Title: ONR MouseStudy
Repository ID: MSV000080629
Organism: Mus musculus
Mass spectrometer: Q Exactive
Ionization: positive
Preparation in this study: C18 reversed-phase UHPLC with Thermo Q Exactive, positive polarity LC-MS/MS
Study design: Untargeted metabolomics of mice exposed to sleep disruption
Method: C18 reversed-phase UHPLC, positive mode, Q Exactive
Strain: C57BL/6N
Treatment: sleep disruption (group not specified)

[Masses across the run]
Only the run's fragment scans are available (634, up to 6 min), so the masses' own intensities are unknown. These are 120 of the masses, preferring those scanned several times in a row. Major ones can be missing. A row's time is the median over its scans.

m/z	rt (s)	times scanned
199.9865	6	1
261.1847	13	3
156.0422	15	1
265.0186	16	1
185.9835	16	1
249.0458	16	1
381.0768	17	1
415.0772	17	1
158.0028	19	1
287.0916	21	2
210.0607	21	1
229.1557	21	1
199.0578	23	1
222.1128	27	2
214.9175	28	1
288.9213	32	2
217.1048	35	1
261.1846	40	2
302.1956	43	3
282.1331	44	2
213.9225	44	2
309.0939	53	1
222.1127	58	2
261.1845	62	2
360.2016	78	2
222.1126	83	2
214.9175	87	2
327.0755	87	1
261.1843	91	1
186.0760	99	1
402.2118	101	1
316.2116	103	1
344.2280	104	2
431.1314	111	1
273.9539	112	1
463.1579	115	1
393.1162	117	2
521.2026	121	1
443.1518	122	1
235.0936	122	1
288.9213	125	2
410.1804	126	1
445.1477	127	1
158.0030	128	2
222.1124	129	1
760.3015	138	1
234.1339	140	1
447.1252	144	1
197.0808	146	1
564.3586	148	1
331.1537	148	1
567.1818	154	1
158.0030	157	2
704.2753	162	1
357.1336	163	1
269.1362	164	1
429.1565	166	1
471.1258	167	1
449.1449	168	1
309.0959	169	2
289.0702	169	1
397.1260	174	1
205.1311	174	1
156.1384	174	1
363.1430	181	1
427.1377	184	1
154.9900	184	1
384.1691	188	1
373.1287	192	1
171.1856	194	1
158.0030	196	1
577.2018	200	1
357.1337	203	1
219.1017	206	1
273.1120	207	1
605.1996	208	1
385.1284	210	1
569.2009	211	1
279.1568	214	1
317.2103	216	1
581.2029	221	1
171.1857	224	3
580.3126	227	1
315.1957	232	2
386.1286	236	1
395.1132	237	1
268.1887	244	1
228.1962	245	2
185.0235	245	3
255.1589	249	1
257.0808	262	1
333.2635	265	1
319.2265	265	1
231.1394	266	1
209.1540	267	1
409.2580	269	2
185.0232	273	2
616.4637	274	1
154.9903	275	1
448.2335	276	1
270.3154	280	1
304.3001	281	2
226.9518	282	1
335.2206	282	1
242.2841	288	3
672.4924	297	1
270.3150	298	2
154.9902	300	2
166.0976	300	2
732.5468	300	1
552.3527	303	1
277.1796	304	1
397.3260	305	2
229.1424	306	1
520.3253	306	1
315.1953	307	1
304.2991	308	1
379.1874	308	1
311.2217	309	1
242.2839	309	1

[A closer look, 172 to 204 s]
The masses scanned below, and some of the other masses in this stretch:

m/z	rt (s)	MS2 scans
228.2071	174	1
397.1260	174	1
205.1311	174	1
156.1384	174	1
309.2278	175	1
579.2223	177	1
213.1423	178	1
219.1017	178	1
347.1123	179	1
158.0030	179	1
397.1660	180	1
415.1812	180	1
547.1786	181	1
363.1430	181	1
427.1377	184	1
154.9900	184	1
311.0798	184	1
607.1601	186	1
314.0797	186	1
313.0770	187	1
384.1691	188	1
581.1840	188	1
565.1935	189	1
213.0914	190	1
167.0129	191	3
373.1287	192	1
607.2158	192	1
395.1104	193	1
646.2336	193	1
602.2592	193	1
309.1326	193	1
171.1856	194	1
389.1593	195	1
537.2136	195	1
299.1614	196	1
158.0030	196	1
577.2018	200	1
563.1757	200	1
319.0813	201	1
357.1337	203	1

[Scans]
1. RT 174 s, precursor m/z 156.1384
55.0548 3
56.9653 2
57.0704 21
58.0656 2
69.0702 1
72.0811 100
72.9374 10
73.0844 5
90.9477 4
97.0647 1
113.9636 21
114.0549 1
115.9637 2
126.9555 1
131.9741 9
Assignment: Likely formula C9H17NO ([M+H]+, ion C9H18NO+). Confidence 0.71.
Assigned peaks:
  m/z 72.0811 C4H10N+ (loss of C5H8O)
  m/z 57.0704 C4H9+ (loss of C5H9NO)

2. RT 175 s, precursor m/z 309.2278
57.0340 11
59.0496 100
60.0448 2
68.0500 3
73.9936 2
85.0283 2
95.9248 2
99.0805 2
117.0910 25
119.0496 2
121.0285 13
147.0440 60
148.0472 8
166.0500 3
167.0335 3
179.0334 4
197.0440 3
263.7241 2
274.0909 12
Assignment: Likely formula C15H32O6 ([M+H]+, ion C15H33O6+). Confidence 0.91. Likely class: Organooxygen compounds.
Assigned peaks:
  m/z 117.0910 C6H13O2+
  m/z 59.0496 C3H7O+
  m/z 57.0340 C3H5O+
Candidates for C15H32O6 [M+H]+, with the chance of each:
  PPG (5), CC(O)COC(C)COC(C)COC(C)COC(C)CO, p=28%
  CC(O)COCC(C)OC(C)COCC(C)OC(C)CO, p=8%
  CC(O)COC(C)COCC(C)OCC(C)OCC(C)O, p=4%
  OCCCOCCCOCCCOCCCOCCCO, p=3%
  other, p=57%

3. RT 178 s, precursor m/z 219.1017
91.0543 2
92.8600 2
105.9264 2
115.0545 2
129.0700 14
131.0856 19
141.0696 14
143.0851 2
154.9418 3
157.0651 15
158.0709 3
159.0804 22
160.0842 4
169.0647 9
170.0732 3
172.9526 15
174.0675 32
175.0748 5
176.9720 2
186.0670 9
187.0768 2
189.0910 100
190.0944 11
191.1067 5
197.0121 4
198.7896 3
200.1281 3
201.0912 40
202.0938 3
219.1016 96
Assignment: The ion is C13H15O3+. Confidence 1.00.
Assigned peaks:
  m/z 219.1016 C13H15O3+ precursor
  m/z 201.0912 C13H13O2+ (loss of H2O)
  m/z 191.1067 C12H15O2+ (loss of CO)
  m/z 189.0910 C12H13O2+ (loss of CH2O)
  m/z 175.0748 C11H11O2+ (loss of C2H4O)
  m/z 174.0675 C11H10O2+•
  m/z 169.0647 C12H9O+
  m/z 159.0804 C11H11O+ (loss of C2H4O2)
  m/z 157.0651 C11H9O+ (loss of C2H6O2)
  m/z 141.0696 C11H9+ (loss of C2H6O3)
  m/z 131.0856 C10H11+ (loss of C3H4O3)
  m/z 129.0700 C10H9+ (loss of C3H6O3)

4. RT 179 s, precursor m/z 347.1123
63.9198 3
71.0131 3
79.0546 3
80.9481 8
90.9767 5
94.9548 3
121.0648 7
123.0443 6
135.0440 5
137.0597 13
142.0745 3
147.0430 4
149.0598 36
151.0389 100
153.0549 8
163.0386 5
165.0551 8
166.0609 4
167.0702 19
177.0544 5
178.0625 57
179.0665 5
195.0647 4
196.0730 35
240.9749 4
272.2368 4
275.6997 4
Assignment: Likely formula C18H18O7 ([M+H]+, ion C18H19O7+). Confidence 0.91.
Assigned peaks:
  m/z 196.0730 C10H12O4+•
  m/z 178.0625 C10H10O3+•
  m/z 177.0544 C10H9O3+
  m/z 167.0702 C9H11O3+
  m/z 165.0551 C9H9O3+
  m/z 163.0386 C9H7O3+
  m/z 153.0549 C8H9O3+
  m/z 151.0389 C8H7O3+
  m/z 149.0598 C9H9O2+
  m/z 137.0597 C8H9O2+
  m/z 135.0440 C8H7O2+
  m/z 123.0443 C7H7O2+
  m/z 121.0648 C8H9O+
Candidates for C18H18O7 [M+H]+, with the chance of each:
  COc1cc(C(=O)C(CO)Oc2ccc(C=O)cc2OC)ccc1O (in silico), p=16%
  other, p=84%

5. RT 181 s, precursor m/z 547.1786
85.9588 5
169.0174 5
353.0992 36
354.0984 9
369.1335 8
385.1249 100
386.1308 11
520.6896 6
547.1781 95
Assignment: Likely formula C25H32O12 ([M+Na]+, ion C25H32NaO12+). Confidence 0.96.
Assigned peaks:
  m/z 547.1781 C25H32NaO12+ precursor
  m/z 385.1249 C19H22NaO7+
  m/z 369.1335 C21H21O6+
  m/z 353.0992 C18H18NaO6+
Candidates for C25H32O12 [M+Na]+, with the chance of each:
  Ligstroside, CC=C1C(OC2OC(CO)C(O)C(O)C2O)OC=C(C(=O)OC)C1CC(=O)OCCc1ccc(O)cc1, p=50%
  CC=C1C(OC2OC(CO)C(O)C(O)C2O)OC=C(C(=O)OC)C1CC(=O)Oc1ccccc1CCO, p=4%
  other, p=46%

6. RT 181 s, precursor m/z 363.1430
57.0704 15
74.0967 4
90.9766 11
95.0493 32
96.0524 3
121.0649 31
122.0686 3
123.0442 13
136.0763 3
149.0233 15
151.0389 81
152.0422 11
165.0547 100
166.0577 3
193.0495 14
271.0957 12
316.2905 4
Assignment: Likely formula C19H22O7 ([M+H]+, ion C19H23O7+). Confidence 0.95. Likely class: Prenol lipids.
Assigned peaks:
  m/z 271.0957 C16H15O4+ (loss of C3H8O3)
  m/z 193.0495 C10H9O4+
  m/z 165.0547 C9H9O3+
  m/z 151.0389 C8H7O3+
  m/z 149.0233 C8H5O3+
  m/z 123.0442 C7H7O2+
  m/z 121.0649 C8H9O+
  m/z 95.0493 C6H7O+
  m/z 57.0704 C4H9+
Candidates for C19H22O7 [M+H]+, with the chance of each:
  Ligstroside-aglycone, CC=C1C(O)OC=C(C(=O)OC)C1CC(=O)OCCc1ccc(O)cc1, p=13%
  other, p=87%

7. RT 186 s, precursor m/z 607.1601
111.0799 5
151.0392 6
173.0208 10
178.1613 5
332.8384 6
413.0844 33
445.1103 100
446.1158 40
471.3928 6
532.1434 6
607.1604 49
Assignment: Likely formula C26H32O15 ([M+Na]+, ion C26H32NaO15+). Confidence 0.98.
Assigned peaks:
  m/z 607.1604 C26H32NaO15+ precursor
  m/z 445.1103 C20H22NaO10+
  m/z 413.0844 C19H18NaO9+
  m/z 173.0208 C8H6NaO3+
  m/z 151.0392 C8H7O3+
  m/z 111.0799 C7H11O+
Candidates for C26H32O15 [M+Na]+, with the chance of each:
  COC(=O)C1=COC(OC2OC(CO)C(O)C(O)C2O)C2C(CO)C(O)C(OC(=O)C=Cc3ccc(O)c(O)c3)C12, p=6%
  COC(=O)C1=COC(OC2OC(OC)C(O)C(O)C2O)C2C(CO)C(O)C(OC(=O)C=Cc3ccc(O)c(O)c3)C12, p=5%
  other, p=89%

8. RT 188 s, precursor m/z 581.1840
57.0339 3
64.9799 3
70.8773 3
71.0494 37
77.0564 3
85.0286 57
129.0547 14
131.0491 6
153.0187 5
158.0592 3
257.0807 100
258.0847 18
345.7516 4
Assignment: Tentative composition C27H33O14+. This ion alone may not settle the call. Confidence 0.72.
Assigned peaks:
  m/z 257.0807 C15H13O4+
  m/z 153.0187 C7H5O4+
  m/z 131.0491 C9H7O+
  m/z 129.0547 C6H9O3+
  m/z 85.0286 C4H5O2+
  m/z 71.0494 C4H7O+

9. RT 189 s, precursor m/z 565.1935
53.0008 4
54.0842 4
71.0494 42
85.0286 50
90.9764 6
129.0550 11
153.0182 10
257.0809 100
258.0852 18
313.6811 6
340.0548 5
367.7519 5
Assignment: Tentatively CC1OC(OCC2OC(Oc3cc(O)c4c(c3)OC(c3ccccc3)CC4=O)C(O)C(O)C2O)C(O)C(O)C1O or a related isomer (C27H32O13, [M+H]+). Confidence 0.52. Likely class: Flavonoids.
Assigned peaks:
  m/z 257.0809 C15H13O4+
  m/z 153.0182 C7H5O4+
  m/z 129.0550 C6H9O3+
  m/z 85.0286 C4H5O2+
  m/z 71.0494 C4H7O+
Candidates for C27H32O13 [M+H]+, with the chance of each:
  CC1OC(OCC2OC(Oc3cc(O)c4c(c3)OC(c3ccccc3)CC4=O)C(O)C(O)C2O)C(O)C(O)C1O, p=33%
  Pinocembrin 7-rhamnosylglucoside, CC1OC(OC2C(Oc3cc(O)c4c(c3)OC(c3ccccc3)CC4=O)OC(CO)C(O)C2O)C(O)C(O)C1O, p=11%
  other, p=56%

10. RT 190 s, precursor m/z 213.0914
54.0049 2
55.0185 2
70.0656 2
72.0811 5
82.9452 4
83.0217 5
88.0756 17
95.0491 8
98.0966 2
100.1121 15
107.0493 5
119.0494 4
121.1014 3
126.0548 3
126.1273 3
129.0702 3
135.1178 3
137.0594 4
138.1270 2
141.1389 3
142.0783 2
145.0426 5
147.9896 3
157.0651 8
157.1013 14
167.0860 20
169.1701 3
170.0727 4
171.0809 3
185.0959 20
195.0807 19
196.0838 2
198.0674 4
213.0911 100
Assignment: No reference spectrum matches. No confident formula. Precursor loses H2O to 195.0807, CO to 185.0959, C2H2O to 171.0809, CH2O2 to 167.0860. By mass alone: 157.1013 C12H13+, 138.1270 C9H16N+, 129.0702 C10H9+, 107.0493 C7H7O+, 98.0966 C6H12N+, 95.0491 C6H7O+, 88.0756 C4H10NO+, 72.0811 C4H10N+, 70.0656 C4H8N+, 55.0185 C3H3O+.

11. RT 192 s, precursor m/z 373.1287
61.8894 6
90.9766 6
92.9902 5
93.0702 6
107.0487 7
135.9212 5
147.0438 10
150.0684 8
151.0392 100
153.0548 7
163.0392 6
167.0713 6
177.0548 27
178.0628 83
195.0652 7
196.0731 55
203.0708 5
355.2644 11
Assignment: The ion is C20H21O7+. Confidence 0.98.
Assigned peaks:
  m/z 203.0708 C12H11O3+
  m/z 196.0731 C10H12O4+•
  m/z 195.0652 C10H11O4+
  m/z 178.0628 C10H10O3+•
  m/z 177.0548 C10H9O3+
  m/z 163.0392 C9H7O3+
  m/z 153.0548 C8H9O3+
  m/z 151.0392 C8H7O3+
  m/z 147.0438 C9H7O2+
  m/z 107.0487 C7H7O+
  m/z 93.0702 C7H9+

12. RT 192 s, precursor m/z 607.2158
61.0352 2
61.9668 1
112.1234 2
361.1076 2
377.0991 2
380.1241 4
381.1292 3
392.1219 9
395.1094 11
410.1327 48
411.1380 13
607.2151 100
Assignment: Likely formula C31H36O11 ([M+Na]+, ion C31H36NaO11+). Confidence 0.96. Likely class: 2-arylbenzofuran flavonoids.
Assigned peaks:
  m/z 607.2151 C31H36NaO11+ precursor
  m/z 410.1327 C21H23NaO7+•
  m/z 395.1094 C20H20NaO7+
  m/z 392.1219 C21H21NaO6+•
  m/z 381.1292 C20H22NaO6+
  m/z 377.0991 C20H18NaO6+
  m/z 361.1076 C22H17O5+
Candidates for C31H36O11 [M+Na]+, with the chance of each:
  buddlenol B, COc1cc(C(O)C(CO)Oc2c(OC)cc(C3Oc4c(OC)cc(C=CCO)cc4C3CO)cc2OC)ccc1O, p=47%
  other, p=53%

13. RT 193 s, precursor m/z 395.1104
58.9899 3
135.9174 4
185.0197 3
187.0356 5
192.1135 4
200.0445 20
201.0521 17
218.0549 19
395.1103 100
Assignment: Likely formula C20H20O7 ([M+Na]+, ion C20H20NaO7+). Confidence 0.93.
Assigned peaks:
  m/z 395.1103 C20H20NaO7+ precursor
  m/z 218.0549 C10H11NaO4+•
  m/z 201.0521 C10H10NaO3+
  m/z 200.0445 C10H9NaO3+•
  m/z 187.0356 C9H8NaO3+

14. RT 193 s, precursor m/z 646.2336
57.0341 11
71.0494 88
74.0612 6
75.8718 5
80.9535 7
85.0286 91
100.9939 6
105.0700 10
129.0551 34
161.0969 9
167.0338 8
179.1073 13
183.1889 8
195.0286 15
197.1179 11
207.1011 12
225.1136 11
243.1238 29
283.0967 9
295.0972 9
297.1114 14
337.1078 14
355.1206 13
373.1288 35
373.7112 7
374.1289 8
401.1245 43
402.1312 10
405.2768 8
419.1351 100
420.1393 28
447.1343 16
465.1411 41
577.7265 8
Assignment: Tentative composition C28H40NO16+. Confidence 0.77.
Assigned peaks:
  m/z 447.1343 C15H27O15+
  m/z 419.1351 C21H23O9+
  m/z 374.1289 C12H24NO12+
  m/z 373.1288 C20H21O7+
  m/z 355.1206 C23H17NO3+•
  m/z 337.1078 C20H17O5+
  m/z 297.1114 C18H17O4+
  m/z 295.0972 C18H15O4+
  m/z 283.0967 C17H15O4+
  m/z 243.1238 C12H19O5+
  m/z 207.1011 C12H15O3+
  m/z 197.1179 C11H17O3+
  m/z 195.0286 C9H7O5+
  m/z 179.1073 C11H15O2+
  m/z 167.0338 C8H7O4+
  m/z 161.0969 C11H13O+
  m/z 129.0551 C6H9O3+
  m/z 105.0700 C8H9+
  m/z 85.0286 C4H5O2+
  m/z 71.0494 C4H7O+
  m/z 57.0341 C3H5O+

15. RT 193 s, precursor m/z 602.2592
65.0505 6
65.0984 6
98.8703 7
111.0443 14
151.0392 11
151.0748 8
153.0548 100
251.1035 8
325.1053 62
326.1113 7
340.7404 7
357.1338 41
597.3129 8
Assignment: Appears at about the same time as scan 12, and together they fit one molecule, C31H36O11, as [M+Na]+ there and [M+NH4]+ here. So this ion is probably C31H40NO11+.
Assigned peaks:
  m/z 357.1338 C20H21O6+
  m/z 153.0548 C8H9O3+
  m/z 151.0748 C9H11O2+
  m/z 151.0392 C8H7O3+
  m/z 111.0443 C6H7O2+
Candidates for C31H36O11 [M+NH4]+, with the chance of each:
  buddlenol B, COc1cc(C(O)C(CO)Oc2c(OC)cc(C3Oc4c(OC)cc(C=CCO)cc4C3CO)cc2OC)ccc1O, p=17%
  COC1=CC2(C=C(OC)C1=O)C(CO)C(c1ccc(O)c(OC)c1)OC2C(CO)Oc1ccc(C=CCO)cc1OC, p=4%
  Hedyotol C, COc1cc(C(O)C(CO)Oc2c(OC)cc(C3OCC4C(c5ccc(O)c(OC)c5)OCC34)cc2OC)ccc1O, p=3%
  other, p=76%

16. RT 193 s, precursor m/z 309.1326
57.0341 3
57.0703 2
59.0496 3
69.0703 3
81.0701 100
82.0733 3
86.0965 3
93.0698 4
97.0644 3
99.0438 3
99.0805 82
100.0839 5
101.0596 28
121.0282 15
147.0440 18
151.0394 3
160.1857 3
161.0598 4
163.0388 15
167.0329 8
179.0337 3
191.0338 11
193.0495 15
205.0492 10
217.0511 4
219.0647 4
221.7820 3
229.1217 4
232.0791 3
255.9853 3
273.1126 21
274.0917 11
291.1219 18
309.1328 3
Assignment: Likely formula C16H20O6 ([M+H]+, ion C16H21O6+). Confidence 0.93.
Assigned peaks:
  m/z 309.1328 C16H21O6+ precursor
  m/z 291.1219 C16H19O5+ (loss of H2O)
  m/z 273.1126 C16H17O4+ (loss of 2 H2O)
  m/z 219.0647 C12H11O4+ (loss of C4H10O2)
  m/z 205.0492 C11H9O4+
  m/z 193.0495 C10H9O4+
  m/z 191.0338 C10H7O4+
  m/z 163.0388 C9H7O3+
  m/z 161.0598 C10H9O2+
  m/z 147.0440 C9H7O2+
  m/z 121.0282 C7H5O2+
  m/z 101.0596 C5H9O2+
  m/z 99.0805 C6H11O+
  m/z 81.0701 C6H9+
Candidates for C16H20O6 [M+H]+, with the chance of each:
  CC1CCCC(O)CC(=O)Cc2cc(O)cc(O)c2C(=O)O1, p=8%
  CC1CCCC(CC(O)C2OC(=O)c3c(O)cc(O)cc32)O1, p=4%
  Curvulone C, CC1CCCC(CC(=O)c2c(O)cc(O)cc2CC(=O)O)O1, p=4%
  CC1CCCC(C(O)C2Cc3cc(O)cc(O)c3C(=O)O2)O1 (in silico), p=4%
  CC1CCCC(CC2OC(=O)c3c(O)cc(O)cc3C2O)O1 (in silico), p=3%
  other, p=77%

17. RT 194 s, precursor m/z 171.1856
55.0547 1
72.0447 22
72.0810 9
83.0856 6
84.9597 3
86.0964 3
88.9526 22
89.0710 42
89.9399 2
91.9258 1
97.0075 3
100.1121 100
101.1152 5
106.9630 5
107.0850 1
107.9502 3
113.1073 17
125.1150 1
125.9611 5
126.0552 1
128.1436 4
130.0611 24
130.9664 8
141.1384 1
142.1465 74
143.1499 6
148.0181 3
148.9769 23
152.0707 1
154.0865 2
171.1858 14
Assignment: Likely formula C10H22N2 ([M+H]+, ion C10H23N2+). Confidence 0.87.
Assigned peaks:
  m/z 171.1858 C10H23N2+ precursor
  m/z 113.1073 C6H13N2+ (loss of C4H10)
  m/z 100.1121 C6H14N+ (loss of C4H9N)
  m/z 83.0856 C6H11+ (loss of C4H12N2)
  m/z 72.0810 C4H10N+ (loss of C6H13N)
Candidates for C10H22N2 [M+H]+, with the chance of each:
  N,N,N',N'-tetraethylethene-1,2-diamine, CCN(C=CN(CC)CC)CC, p=17%
  other, p=83%

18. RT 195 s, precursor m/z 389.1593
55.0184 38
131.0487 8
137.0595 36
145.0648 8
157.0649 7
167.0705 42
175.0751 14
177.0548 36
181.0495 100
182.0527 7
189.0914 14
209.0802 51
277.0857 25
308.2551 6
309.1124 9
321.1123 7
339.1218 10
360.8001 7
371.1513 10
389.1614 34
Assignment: Likely formula C21H24O7 ([M+H]+, ion C21H25O7+). Confidence 0.72. Likely class: Furanoid lignans.
Assigned peaks:
  m/z 389.1614 C21H25O7+ precursor
  m/z 339.1218 C20H19O5+
  m/z 321.1123 C20H17O4+
  m/z 309.1124 C19H17O4+
  m/z 277.0857 C18H13O3+
  m/z 209.0802 C11H13O4+
  m/z 189.0914 C12H13O2+
  m/z 181.0495 C9H9O4+
  m/z 177.0548 C10H9O3+
  m/z 175.0751 C11H11O2+
  m/z 167.0705 C9H11O3+
  m/z 157.0649 C11H9O+
  m/z 145.0648 C10H9O+
  m/z 137.0595 C8H9O2+
  m/z 131.0487 C9H7O+
  m/z 55.0184 C3H3O+
Candidates for C21H24O7 [M+H]+, with the chance of each:
  Medioresil, COc1cc(C2OCC3C(c4cc(OC)c(O)c(OC)c4)OCC23)ccc1O, p=12%
  COc1cc(CC2COCC2C(=O)c2cc(OC)c(O)c(OC)c2)ccc1O (in silico), p=11%
  other, p=77%

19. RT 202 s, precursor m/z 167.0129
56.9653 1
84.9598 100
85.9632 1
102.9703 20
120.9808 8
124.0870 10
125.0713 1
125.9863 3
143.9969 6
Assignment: Likely inorganic or metal-containing ion. Confidence 0.80.

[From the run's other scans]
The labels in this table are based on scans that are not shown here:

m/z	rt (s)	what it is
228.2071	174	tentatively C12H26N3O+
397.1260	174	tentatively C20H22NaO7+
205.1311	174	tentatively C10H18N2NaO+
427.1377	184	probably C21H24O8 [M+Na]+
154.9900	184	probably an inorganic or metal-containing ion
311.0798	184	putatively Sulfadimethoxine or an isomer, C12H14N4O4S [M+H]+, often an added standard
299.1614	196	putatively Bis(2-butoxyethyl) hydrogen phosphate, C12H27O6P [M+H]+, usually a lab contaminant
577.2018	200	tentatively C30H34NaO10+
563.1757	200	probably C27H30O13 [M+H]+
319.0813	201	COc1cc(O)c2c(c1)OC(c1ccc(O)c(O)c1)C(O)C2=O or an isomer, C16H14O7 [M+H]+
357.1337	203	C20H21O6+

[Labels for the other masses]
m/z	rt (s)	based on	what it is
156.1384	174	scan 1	probably C9H17NO [M+H]+
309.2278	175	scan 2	probably C15H32O6 [M+H]+
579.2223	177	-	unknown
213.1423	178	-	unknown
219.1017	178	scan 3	C13H15O3+
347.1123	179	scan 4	probably C18H18O7 [M+H]+
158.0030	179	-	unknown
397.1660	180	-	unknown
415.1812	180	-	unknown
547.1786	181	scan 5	probably C25H32O12 [M+Na]+
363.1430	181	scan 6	probably C19H22O7 [M+H]+
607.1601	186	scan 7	probably C26H32O15 [M+Na]+
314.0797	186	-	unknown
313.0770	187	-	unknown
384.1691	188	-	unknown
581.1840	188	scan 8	tentatively C27H33O14+
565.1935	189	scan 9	tentatively CC1OC(OCC2OC(Oc3cc(O)c4c(c3)OC(c3ccccc3)CC4=O)C(O)C(O)C2O)C(O)C(O)C1O or an isomer, C27H32O13 [M+H]+
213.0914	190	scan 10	unknown
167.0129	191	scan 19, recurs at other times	probably an inorganic or metal-containing ion (perhaps background, or a peak's tail)
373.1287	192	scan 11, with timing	probably [M+H]+ of the molecule that gives 395.1104 (C20H20O7)
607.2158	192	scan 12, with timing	probably [M+Na]+ of the molecule that gives 602.2592 (C31H36O11)
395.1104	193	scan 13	probably C20H20O7 [M+Na]+
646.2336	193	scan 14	tentatively C28H40NO16+
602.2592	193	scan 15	probably C31H36O11 [M+NH4]+
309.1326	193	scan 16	probably C16H20O6 [M+H]+
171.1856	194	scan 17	probably C10H22N2 [M+H]+
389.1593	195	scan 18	probably C21H24O7 [M+H]+
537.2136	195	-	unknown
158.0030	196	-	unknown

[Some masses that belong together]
- At 193 s, 2 masses probably come from one molecule, C20H20O7: 395.1104 [M+Na]+ and 373.1287 [M+H]+.
- At 193 s, 2 masses probably come from one molecule, C31H36O11: 602.2592 [M+NH4]+ and 607.2158 [M+Na]+.